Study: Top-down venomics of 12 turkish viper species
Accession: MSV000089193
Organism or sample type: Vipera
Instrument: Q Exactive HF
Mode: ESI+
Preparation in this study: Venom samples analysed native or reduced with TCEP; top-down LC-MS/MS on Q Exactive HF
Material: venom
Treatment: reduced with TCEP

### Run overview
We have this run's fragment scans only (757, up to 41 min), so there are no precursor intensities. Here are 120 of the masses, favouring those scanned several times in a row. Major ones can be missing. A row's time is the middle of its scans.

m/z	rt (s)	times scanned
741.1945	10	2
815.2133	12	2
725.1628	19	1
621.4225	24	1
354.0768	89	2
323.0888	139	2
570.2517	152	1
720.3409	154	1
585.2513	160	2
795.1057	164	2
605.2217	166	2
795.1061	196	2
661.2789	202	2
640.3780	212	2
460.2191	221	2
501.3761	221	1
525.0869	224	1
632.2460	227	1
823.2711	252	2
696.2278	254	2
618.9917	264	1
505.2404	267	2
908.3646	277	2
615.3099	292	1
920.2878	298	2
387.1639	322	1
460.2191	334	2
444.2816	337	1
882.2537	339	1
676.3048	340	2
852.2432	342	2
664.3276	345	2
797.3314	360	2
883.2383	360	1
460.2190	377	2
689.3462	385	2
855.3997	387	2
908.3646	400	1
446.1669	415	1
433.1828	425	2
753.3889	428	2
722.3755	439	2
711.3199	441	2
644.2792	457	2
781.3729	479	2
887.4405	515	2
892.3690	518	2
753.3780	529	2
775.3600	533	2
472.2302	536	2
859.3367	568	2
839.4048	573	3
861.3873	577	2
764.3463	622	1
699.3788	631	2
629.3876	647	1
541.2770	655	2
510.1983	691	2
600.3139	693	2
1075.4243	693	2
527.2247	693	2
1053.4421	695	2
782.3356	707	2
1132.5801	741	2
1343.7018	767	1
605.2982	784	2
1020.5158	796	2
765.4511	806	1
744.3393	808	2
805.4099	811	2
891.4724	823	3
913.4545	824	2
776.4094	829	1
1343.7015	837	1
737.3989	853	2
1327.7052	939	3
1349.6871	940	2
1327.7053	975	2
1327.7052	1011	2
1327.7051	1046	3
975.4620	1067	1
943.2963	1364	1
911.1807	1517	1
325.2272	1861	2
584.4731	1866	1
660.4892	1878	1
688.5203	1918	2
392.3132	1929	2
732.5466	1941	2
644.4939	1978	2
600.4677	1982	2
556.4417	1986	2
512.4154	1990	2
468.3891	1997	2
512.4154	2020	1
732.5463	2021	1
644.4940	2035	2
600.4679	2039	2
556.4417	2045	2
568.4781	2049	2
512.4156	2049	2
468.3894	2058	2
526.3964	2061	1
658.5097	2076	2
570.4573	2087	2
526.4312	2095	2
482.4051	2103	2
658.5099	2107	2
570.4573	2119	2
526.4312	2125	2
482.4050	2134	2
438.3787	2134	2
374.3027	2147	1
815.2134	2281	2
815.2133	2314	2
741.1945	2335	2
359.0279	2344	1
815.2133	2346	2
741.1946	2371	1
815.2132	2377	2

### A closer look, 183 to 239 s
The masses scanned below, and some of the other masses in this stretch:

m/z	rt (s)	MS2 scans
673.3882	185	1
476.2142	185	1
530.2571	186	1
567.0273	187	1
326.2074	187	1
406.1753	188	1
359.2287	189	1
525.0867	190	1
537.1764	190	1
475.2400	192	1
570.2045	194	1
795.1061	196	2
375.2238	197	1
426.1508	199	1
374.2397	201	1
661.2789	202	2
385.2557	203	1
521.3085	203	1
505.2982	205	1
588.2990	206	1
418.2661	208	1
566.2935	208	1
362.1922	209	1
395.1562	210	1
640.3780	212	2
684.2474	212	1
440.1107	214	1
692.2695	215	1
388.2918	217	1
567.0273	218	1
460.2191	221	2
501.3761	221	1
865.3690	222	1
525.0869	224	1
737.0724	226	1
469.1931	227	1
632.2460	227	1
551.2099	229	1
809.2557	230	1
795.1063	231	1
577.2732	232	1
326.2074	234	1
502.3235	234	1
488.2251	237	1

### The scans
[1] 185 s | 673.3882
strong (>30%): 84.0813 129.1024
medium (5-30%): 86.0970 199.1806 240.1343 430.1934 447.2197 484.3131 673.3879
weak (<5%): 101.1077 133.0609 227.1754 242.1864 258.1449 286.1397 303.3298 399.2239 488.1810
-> Likely formula C29H52N8O10 ([M+H]+, ion C29H53N8O10+). Likely class: Carboxylic acids and derivatives.
Annotated peaks: m/z 673.3879 C29H53N8O10+ precursor; m/z 447.2197 C17H31N6O8+; m/z 430.1934 C17H28N5O8+; m/z 240.1343 C11H18N3O3+; m/z 199.1806 C11H23N2O+; m/z 133.0609 C4H9N2O3+; m/z 86.0970 C5H12N+; m/z 84.0813 C5H10N+

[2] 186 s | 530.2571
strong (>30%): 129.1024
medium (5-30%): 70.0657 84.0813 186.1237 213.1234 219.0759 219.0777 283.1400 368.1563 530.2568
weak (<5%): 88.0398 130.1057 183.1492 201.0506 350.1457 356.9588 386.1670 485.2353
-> Likely formula C21H35N7O9 ([M+H]+, ion C21H36N7O9+). Likely class: Carboxylic acids and derivatives.
Annotated peaks: m/z 530.2568 C21H36N7O9+ precursor; m/z 485.2353 C20H33N6O8+ (CH3NO lost); m/z 368.1563 C15H22N5O6+; m/z 283.1400 C12H19N4O4+; m/z 219.0759 C11H11N2O3+; m/z 213.1234 C10H17N2O3+; m/z 201.0506 C7H9N2O5+; m/z 186.1237 C8H16N3O2+; m/z 183.1492 C10H19N2O+; m/z 84.0813 C5H10N+; m/z 70.0657 C4H8N+

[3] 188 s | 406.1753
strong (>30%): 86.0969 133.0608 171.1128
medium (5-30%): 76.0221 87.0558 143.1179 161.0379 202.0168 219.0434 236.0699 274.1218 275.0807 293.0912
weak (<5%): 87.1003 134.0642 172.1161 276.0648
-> Likely formula C15H27N5O6S ([M+H]+, ion C15H28N5O6S+). Likely class: Polypeptides.
Annotated peaks: m/z 293.0912 C9H17N4O5S+; m/z 275.0807 C9H15N4O4S+; m/z 274.1218 C11H20N3O3S+; m/z 236.0699 C7H14N3O4S+; m/z 202.0168 C7H8NO4S+; m/z 171.1128 C8H15N2O2+; m/z 143.1179 C7H15N2O+; m/z 133.0608 C4H9N2O3+; m/z 87.0558 C3H7N2O+; m/z 86.0969 C5H12N+; m/z 76.0221 C2H6NS+

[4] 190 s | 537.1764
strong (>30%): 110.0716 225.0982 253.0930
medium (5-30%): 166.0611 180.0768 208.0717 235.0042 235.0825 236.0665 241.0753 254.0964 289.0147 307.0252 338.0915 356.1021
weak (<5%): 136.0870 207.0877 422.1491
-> Best ion formula, uncertain: C22H29N6O8S+. Likely class: Polypeptides.
Annotated peaks: m/z 307.0252 C10H7N6O4S+; m/z 253.0930 C10H13N4O4+; m/z 236.0665 C10H10N3O4+; m/z 235.0825 C10H11N4O3+; m/z 225.0982 C9H13N4O3+; m/z 208.0717 C9H10N3O3+; m/z 180.0768 C8H10N3O2+; m/z 166.0611 C7H8N3O2+; m/z 136.0870 C7H10N3+; m/z 110.0716 C5H8N3+

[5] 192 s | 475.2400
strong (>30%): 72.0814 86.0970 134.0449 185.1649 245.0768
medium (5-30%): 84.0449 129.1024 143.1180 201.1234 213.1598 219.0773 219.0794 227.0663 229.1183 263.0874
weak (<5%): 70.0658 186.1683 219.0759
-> Likely formula C20H34N4O9 ([M+H]+, ion C20H35N4O9+). Likely class: Polypeptides.
Annotated peaks: m/z 263.0874 C9H15N2O7+; m/z 245.0768 C9H13N2O6+; m/z 229.1183 C10H17N2O4+; m/z 227.0663 C9H11N2O5+; m/z 219.0773 C11H11N2O3+; m/z 219.0759 C11H11N2O3+; m/z 213.1598 C11H21N2O2+; m/z 201.1234 C9H17N2O3+; m/z 185.1649 C10H21N2O+; m/z 143.1180 C7H15N2O+; m/z 134.0449 C4H8NO4+; m/z 86.0970 C5H12N+; m/z 84.0449 C4H6NO+; m/z 72.0814 C4H10N+

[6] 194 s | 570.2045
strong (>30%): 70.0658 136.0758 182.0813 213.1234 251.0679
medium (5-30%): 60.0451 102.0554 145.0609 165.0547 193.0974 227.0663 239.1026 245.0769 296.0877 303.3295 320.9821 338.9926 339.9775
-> Fragments with one fitting formula: 145.0609 C5H9N2O3+, 136.0758 C8H10NO+, 102.0554 C4H8NO2+. No confident formula. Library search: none.

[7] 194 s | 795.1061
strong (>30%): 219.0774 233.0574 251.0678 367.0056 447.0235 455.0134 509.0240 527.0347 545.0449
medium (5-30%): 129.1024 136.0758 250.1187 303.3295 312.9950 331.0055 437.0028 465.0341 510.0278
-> Fragments with one fitting formula: 136.0758 C8H10NO+. No confident formula. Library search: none.

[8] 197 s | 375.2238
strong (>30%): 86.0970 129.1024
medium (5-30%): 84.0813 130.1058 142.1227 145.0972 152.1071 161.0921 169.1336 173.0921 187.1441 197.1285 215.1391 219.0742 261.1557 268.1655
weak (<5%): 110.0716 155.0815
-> Best ion formula, uncertain: C16H31N4O6+.
Annotated peaks: m/z 268.1655 C13H22N3O3+; m/z 261.1557 C10H21N4O4+; m/z 215.1391 C10H19N2O3+; m/z 197.1285 C10H17N2O2+; m/z 187.1441 C9H19N2O2+; m/z 173.0921 C7H13N2O3+; m/z 169.1336 C9H17N2O+; m/z 161.0921 C6H13N2O3+; m/z 155.0815 C7H11N2O2+; m/z 152.1071 C9H14NO+; m/z 145.0972 C6H13N2O2+; m/z 142.1227 C8H16NO+; m/z 110.0716 C5H8N3+; m/z 86.0970 C5H12N+; m/z 84.0813 C5H10N+
Chance of each structure for C16H30N4O6 [M+H]+: Lys-Ile-Asp, CCC(C)C(NC(=O)C(N)CCCCN)C(=O)NC(CC(=O)O)C(=O)O (7%); Leu-Lys-Asp, CC(C)CC(N)C(=O)NC(CCCCN)C(=O)NC(CC(=O)O)C(=O)O (6%); CCC(C)C(N)C(=O)NC(CCO)C(=O)NC(C)C(=O)NC(C)C(=O)O (in silico) (4%); other (83%)

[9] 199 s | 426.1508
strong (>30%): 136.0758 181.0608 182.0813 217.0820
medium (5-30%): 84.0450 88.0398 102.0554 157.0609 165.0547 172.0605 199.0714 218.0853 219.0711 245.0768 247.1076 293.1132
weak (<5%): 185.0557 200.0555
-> [M+H]+ of C18H23N3O9; a weak lead is Asp-Glu-Tyr, NC(CC(=O)O)C(=O)NC(CCC(=O)O)C(=O)NC(Cc1ccc(O)cc1)C(=O)O or something close to it. Likely class: Polypeptides.
Annotated peaks: m/z 293.1132 C14H17N2O5+; m/z 247.1076 C13H15N2O3+; m/z 245.0768 C9H13N2O6+; m/z 217.0820 C8H13N2O5+; m/z 200.0555 C8H10NO5+; m/z 199.0714 C8H11N2O4+; m/z 185.0557 C7H9N2O4+; m/z 182.0813 C9H12NO3+; m/z 181.0608 C8H9N2O3+; m/z 172.0605 C7H10NO4+; m/z 165.0547 C9H9O3+; m/z 157.0609 C6H9N2O3+; m/z 136.0758 C8H10NO+; m/z 102.0554 C4H8NO2+; m/z 88.0398 C3H6NO2+; m/z 84.0450 C4H6NO+

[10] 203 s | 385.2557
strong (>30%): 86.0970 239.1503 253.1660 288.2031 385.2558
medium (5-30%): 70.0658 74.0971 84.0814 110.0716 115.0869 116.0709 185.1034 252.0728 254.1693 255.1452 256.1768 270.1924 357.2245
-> Likely formula C17H32N6O4 ([M+H]+, ion C17H33N6O4+).
Annotated peaks: m/z 385.2558 C17H33N6O4+ precursor; m/z 357.2245 C15H29N6O4+ (C2H4 lost); m/z 288.2031 C12H26N5O3+ (C5H7NO lost); m/z 270.1924 C12H24N5O2+; m/z 256.1768 C11H22N5O2+; m/z 255.1452 C11H19N4O3+; m/z 253.1660 C12H21N4O2+; m/z 239.1503 C11H19N4O2+; m/z 185.1034 C7H13N4O2+; m/z 116.0709 C5H10NO2+; m/z 115.0869 C5H11N2O+; m/z 110.0716 C5H8N3+; m/z 86.0970 C5H12N+; m/z 84.0814 C5H10N+; m/z 74.0971 C4H12N+; m/z 70.0658 C4H8N+

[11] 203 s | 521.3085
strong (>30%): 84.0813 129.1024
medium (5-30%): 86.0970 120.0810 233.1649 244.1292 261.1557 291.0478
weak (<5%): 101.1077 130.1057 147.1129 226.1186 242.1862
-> Likely formula C25H40N6O6 ([M+H]+, ion C25H41N6O6+). Likely class: Polypeptides.
Annotated peaks: m/z 261.1557 C10H21N4O4+; m/z 244.1292 C10H18N3O4+; m/z 233.1649 C14H21N2O+; m/z 120.0810 C8H10N+; m/z 101.1077 C5H13N2+; m/z 86.0970 C5H12N+; m/z 84.0813 C5H10N+

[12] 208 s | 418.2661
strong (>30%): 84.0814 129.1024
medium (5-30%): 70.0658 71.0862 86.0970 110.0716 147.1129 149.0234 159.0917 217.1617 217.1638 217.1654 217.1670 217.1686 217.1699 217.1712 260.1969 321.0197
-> Likely formula C18H35N5O6 ([M+H]+, ion C18H36N5O6+). Likely class: Polypeptides.
Annotated peaks: m/z 260.1969 C12H26N3O3+; m/z 217.1699 C14H21N2+; m/z 217.1654 C9H21N4O2+; m/z 159.0917 C10H11N2+; m/z 149.0234 C8H5O3+; m/z 147.1129 C6H15N2O2+; m/z 110.0716 C5H8N3+; m/z 86.0970 C5H12N+; m/z 84.0814 C5H10N+; m/z 71.0862 C5H11+; m/z 70.0658 C4H8N+

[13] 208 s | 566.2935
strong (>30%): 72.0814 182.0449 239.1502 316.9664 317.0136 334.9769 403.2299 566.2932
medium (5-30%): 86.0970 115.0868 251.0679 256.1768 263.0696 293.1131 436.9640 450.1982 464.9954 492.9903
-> Fragments with one fitting formula: 115.0868 C5H11N2O+, 86.0970 C5H12N+. No confident formula. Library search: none.

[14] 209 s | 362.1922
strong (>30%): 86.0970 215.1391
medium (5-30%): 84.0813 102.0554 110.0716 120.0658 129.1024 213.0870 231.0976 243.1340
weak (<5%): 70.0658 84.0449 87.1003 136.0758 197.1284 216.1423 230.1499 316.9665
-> Likely formula C15H27N3O7 ([M+H]+, ion C15H28N3O7+). Likely class: Polypeptides.
Annotated peaks: m/z 243.1340 C11H19N2O4+; m/z 231.0976 C9H15N2O5+; m/z 215.1391 C10H19N2O3+; m/z 213.0870 C9H13N2O4+; m/z 120.0658 C4H10NO3+; m/z 110.0716 C5H8N3+; m/z 102.0554 C4H8NO2+; m/z 86.0970 C5H12N+; m/z 84.0813 C5H10N+; m/z 70.0658 C4H8N+
Chance of each structure for C15H27N3O7 [M+H]+: Leu-Glu-Thr, CC(C)CC(N)C(=O)NC(CCC(=O)O)C(=O)NC(C(=O)O)C(C)O (7%); Ile-Glu-Thr, CCC(C)C(N)C(=O)NC(CCC(=O)O)C(=O)NC(C(=O)O)C(C)O (3%); other (90%)

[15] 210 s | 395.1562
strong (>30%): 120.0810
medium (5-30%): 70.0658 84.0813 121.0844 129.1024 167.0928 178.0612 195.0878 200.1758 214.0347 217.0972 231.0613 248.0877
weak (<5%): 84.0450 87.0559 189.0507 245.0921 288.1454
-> Likely formula C17H22N4O7 ([M+H]+, ion C17H23N4O7+). Likely class: Polypeptides.
Annotated peaks: m/z 248.0877 C8H14N3O6+; m/z 245.0921 C13H13N2O3+; m/z 231.0613 C8H11N2O6+; m/z 217.0972 C12H13N2O2+; m/z 214.0347 C8H8NO6+; m/z 195.0878 C8H11N4O2+; m/z 178.0612 C8H8N3O2+; m/z 167.0928 C7H11N4O+; m/z 120.0810 C8H10N+; m/z 87.0559 C3H7N2O+; m/z 84.0813 C5H10N+; m/z 70.0658 C4H8N+
Chance of each structure for C17H22N4O7 [M+H]+: Phe-Asn-Asp, NC(=O)CC(NC(=O)C(N)Cc1ccccc1)C(=O)NC(CC(=O)O)C(=O)O (52%); other (48%)

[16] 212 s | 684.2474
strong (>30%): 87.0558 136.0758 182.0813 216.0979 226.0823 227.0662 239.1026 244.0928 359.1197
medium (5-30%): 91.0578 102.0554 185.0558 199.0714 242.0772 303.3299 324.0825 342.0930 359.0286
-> Fragments with one fitting formula: 136.0758 C8H10NO+, 102.0554 C4H8NO2+, 87.0558 C3H7N2O+. Ranked ion formulas (unconfirmed): C26H42N3O18+ 0.22. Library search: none.

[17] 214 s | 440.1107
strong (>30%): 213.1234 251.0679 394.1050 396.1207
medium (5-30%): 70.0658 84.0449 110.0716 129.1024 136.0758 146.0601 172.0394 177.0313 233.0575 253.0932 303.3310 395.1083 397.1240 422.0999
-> Mass differences fit H2O to 422.0999, CO2 to 396.1207, CH2O2 to 394.1050. Fragments with one fitting formula: 136.0758 C8H10NO+, 110.0716 C5H8N3+, 84.0449 C4H6NO+. No confident formula. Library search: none.

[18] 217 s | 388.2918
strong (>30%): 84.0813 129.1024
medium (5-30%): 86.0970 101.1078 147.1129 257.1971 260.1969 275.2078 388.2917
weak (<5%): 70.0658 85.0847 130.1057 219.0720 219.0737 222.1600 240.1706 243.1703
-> Likely formula C18H37N5O4 ([M+H]+, ion C18H38N5O4+).
Annotated peaks: m/z 388.2917 C18H38N5O4+ precursor; m/z 275.2078 C12H27N4O3+; m/z 260.1969 C12H26N3O3+; m/z 257.1971 C12H25N4O2+; m/z 243.1703 C12H23N2O3+; m/z 147.1129 C6H15N2O2+; m/z 101.1078 C5H13N2+; m/z 86.0970 C5H12N+; m/z 84.0813 C5H10N+
Chance of each structure for C18H37N5O4 [M+H]+: lysylleucyllysine, CC(C)CC(NC(=O)C(N)CCCCN)C(=O)NC(CCCCN)C(=O)O (13%); leucyllysyllysine, CC(C)CC(N)C(=O)NC(CCCCN)C(=O)NC(CCCCN)C(=O)O (4%); lysylisoleucyllysine, CCC(C)C(NC(=O)C(N)CCCCN)C(=O)NC(CCCCN)C(=O)O (4%); other (79%)

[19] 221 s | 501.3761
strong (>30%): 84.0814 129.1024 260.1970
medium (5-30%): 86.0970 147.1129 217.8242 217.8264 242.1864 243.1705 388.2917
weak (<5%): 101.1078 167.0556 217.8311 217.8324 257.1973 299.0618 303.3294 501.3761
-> Likely formula C24H48N6O5 ([M+H]+, ion C24H49N6O5+). Likely class: Polypeptides.
Annotated peaks: m/z 501.3761 C24H49N6O5+ precursor; m/z 388.2917 C18H38N5O4+; m/z 260.1970 C12H26N3O3+; m/z 243.1705 C12H23N2O3+; m/z 242.1864 C12H24N3O2+; m/z 147.1129 C6H15N2O2+; m/z 86.0970 C5H12N+; m/z 84.0814 C5H10N+

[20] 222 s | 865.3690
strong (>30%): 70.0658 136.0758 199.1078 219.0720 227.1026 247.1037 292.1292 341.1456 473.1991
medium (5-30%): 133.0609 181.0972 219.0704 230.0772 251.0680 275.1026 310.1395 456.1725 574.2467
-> Fragments with one fitting formula: 136.0758 C8H10NO+. No confident formula. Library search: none.

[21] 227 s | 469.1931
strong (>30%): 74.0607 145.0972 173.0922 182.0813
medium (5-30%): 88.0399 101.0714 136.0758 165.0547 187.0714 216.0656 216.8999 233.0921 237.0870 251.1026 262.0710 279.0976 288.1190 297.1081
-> Likely formula C20H28N4O9 ([M+H]+, ion C20H29N4O9+). Likely class: Polypeptides.
Annotated peaks: m/z 297.1081 C13H17N2O6+; m/z 288.1190 C11H18N3O6+; m/z 279.0976 C13H15N2O5+; m/z 262.0710 C13H12NO5+; m/z 251.1026 C12H15N2O4+; m/z 237.0870 C11H13N2O4+; m/z 233.0921 C12H13N2O3+; m/z 216.0656 C12H10NO3+; m/z 187.0714 C7H11N2O4+; m/z 182.0813 C9H12NO3+; m/z 173.0922 C7H13N2O3+; m/z 165.0547 C9H9O3+; m/z 145.0972 C6H13N2O2+; m/z 136.0758 C8H10NO+; m/z 101.0714 C4H9N2O+; m/z 88.0399 C3H6NO2+; m/z 74.0607 C3H8NO+
Chance of each structure for C20H28N4O9 [M+H]+: CC(NC(=O)C(N)C(C)O)C(=O)NC(CC(=O)O)C(=O)NC(Cc1ccc(O)cc1)C(=O)O (in silico) (16%); other (84%)

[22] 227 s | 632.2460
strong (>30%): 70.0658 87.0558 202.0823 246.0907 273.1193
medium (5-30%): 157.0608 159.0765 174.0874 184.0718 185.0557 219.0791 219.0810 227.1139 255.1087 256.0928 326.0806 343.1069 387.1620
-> Fragments with one fitting formula: 174.0874 C6H12N3O3+, 159.0765 C6H11N2O3+, 157.0608 C6H9N2O3+, 87.0558 C3H7N2O+. No confident formula. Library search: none.

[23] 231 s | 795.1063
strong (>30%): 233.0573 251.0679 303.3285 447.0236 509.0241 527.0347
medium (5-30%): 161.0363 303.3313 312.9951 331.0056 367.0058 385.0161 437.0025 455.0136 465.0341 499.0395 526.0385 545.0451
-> No confident formula. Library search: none.

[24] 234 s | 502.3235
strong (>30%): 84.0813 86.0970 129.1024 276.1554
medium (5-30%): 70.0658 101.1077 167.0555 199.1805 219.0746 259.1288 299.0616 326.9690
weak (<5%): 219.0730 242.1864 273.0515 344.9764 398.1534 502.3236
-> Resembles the [M+H]+ spectrum of isoleucylisoleucyllysine (CCC(C)C(N)C(=O)NC(C(=O)NC(CCCCN)C(=O)O)C(C)CC, m/z 373.2809); the precursor differs by +C5H7NO3. Likely C23H43N5O7, observed as [M+H]+. The formula is firmer than the structure.
Annotated peaks: m/z 502.3236 C23H44N5O7+ precursor; m/z 276.1554 C11H22N3O5+; m/z 259.1288 C11H19N2O5+; m/z 242.1864 C12H24N3O2+; m/z 199.1805 C11H23N2O+; m/z 101.1077 C5H13N2+; m/z 86.0970 C5H12N+; m/z 84.0813 C5H10N+; m/z 70.0658 C4H8N+

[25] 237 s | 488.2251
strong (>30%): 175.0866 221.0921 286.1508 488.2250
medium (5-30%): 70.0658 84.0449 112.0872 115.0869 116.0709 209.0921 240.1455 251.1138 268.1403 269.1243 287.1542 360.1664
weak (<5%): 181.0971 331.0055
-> Likely formula C22H29N7O6 ([M+H]+, ion C22H30N7O6+).
Annotated peaks: m/z 488.2250 C22H30N7O6+ precursor; m/z 360.1664 C17H22N5O4+; m/z 286.1508 C11H20N5O4+; m/z 269.1243 C11H17N4O4+; m/z 268.1403 C11H18N5O3+; m/z 251.1138 C11H15N4O3+; m/z 240.1455 C10H18N5O2+; m/z 221.0921 C11H13N2O3+; m/z 209.0921 C10H13N2O3+; m/z 181.0971 C9H13N2O2+; m/z 175.0866 C10H11N2O+; m/z 116.0709 C5H10NO2+; m/z 115.0869 C5H11N2O+; m/z 112.0872 C5H10N3+; m/z 84.0449 C4H6NO+; m/z 70.0658 C4H8N+
Chance of each structure for C22H29N7O6 [M+H]+: N=C(N)NCCCC(NC(=O)C1CCC(=O)N1)C(=O)NC(Cc1c[nH]c2ccc(O)cc12)C(=O)O (in silico) (21%); other (79%)

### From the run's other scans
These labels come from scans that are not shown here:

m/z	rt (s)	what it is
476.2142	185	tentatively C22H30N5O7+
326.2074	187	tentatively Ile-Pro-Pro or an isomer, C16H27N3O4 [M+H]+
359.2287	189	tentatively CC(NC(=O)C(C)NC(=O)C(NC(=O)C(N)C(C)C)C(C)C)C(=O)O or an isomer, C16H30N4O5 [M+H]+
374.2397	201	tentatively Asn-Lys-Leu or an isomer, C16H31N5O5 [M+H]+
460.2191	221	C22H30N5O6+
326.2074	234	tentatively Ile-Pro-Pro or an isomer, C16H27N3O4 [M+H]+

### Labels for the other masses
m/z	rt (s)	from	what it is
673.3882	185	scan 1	probably C29H52N8O10 [M+H]+
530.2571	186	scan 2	probably C21H35N7O9 [M+H]+
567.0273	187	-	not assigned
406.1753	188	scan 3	probably C15H27N5O6S [M+H]+
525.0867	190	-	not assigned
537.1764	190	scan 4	tentatively C22H29N6O8S+
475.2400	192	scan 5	probably C20H34N4O9 [M+H]+
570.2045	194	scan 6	not assigned
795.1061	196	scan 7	not assigned
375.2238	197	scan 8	tentatively C16H31N4O6+
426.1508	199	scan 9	tentatively Asp-Glu-Tyr or an isomer, C18H23N3O9 [M+H]+
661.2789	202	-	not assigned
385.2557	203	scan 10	probably C17H32N6O4 [M+H]+
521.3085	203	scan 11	probably C25H40N6O6 [M+H]+
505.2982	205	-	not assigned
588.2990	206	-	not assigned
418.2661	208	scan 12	probably C18H35N5O6 [M+H]+
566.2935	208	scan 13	not assigned
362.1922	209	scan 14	probably C15H27N3O7 [M+H]+
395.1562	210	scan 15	probably C17H22N4O7 [M+H]+
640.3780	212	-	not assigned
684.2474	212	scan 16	not assigned
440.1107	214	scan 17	not assigned
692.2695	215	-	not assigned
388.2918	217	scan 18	probably C18H37N5O4 [M+H]+
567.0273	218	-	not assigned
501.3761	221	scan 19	probably C24H48N6O5 [M+H]+
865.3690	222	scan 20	not assigned
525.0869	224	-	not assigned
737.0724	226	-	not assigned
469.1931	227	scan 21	probably C20H28N4O9 [M+H]+
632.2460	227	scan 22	not assigned
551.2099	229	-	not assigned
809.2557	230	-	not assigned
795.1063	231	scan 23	not assigned
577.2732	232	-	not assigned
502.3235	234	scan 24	probably C23H43N5O7 [M+H]+
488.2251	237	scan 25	probably C22H29N7O6 [M+H]+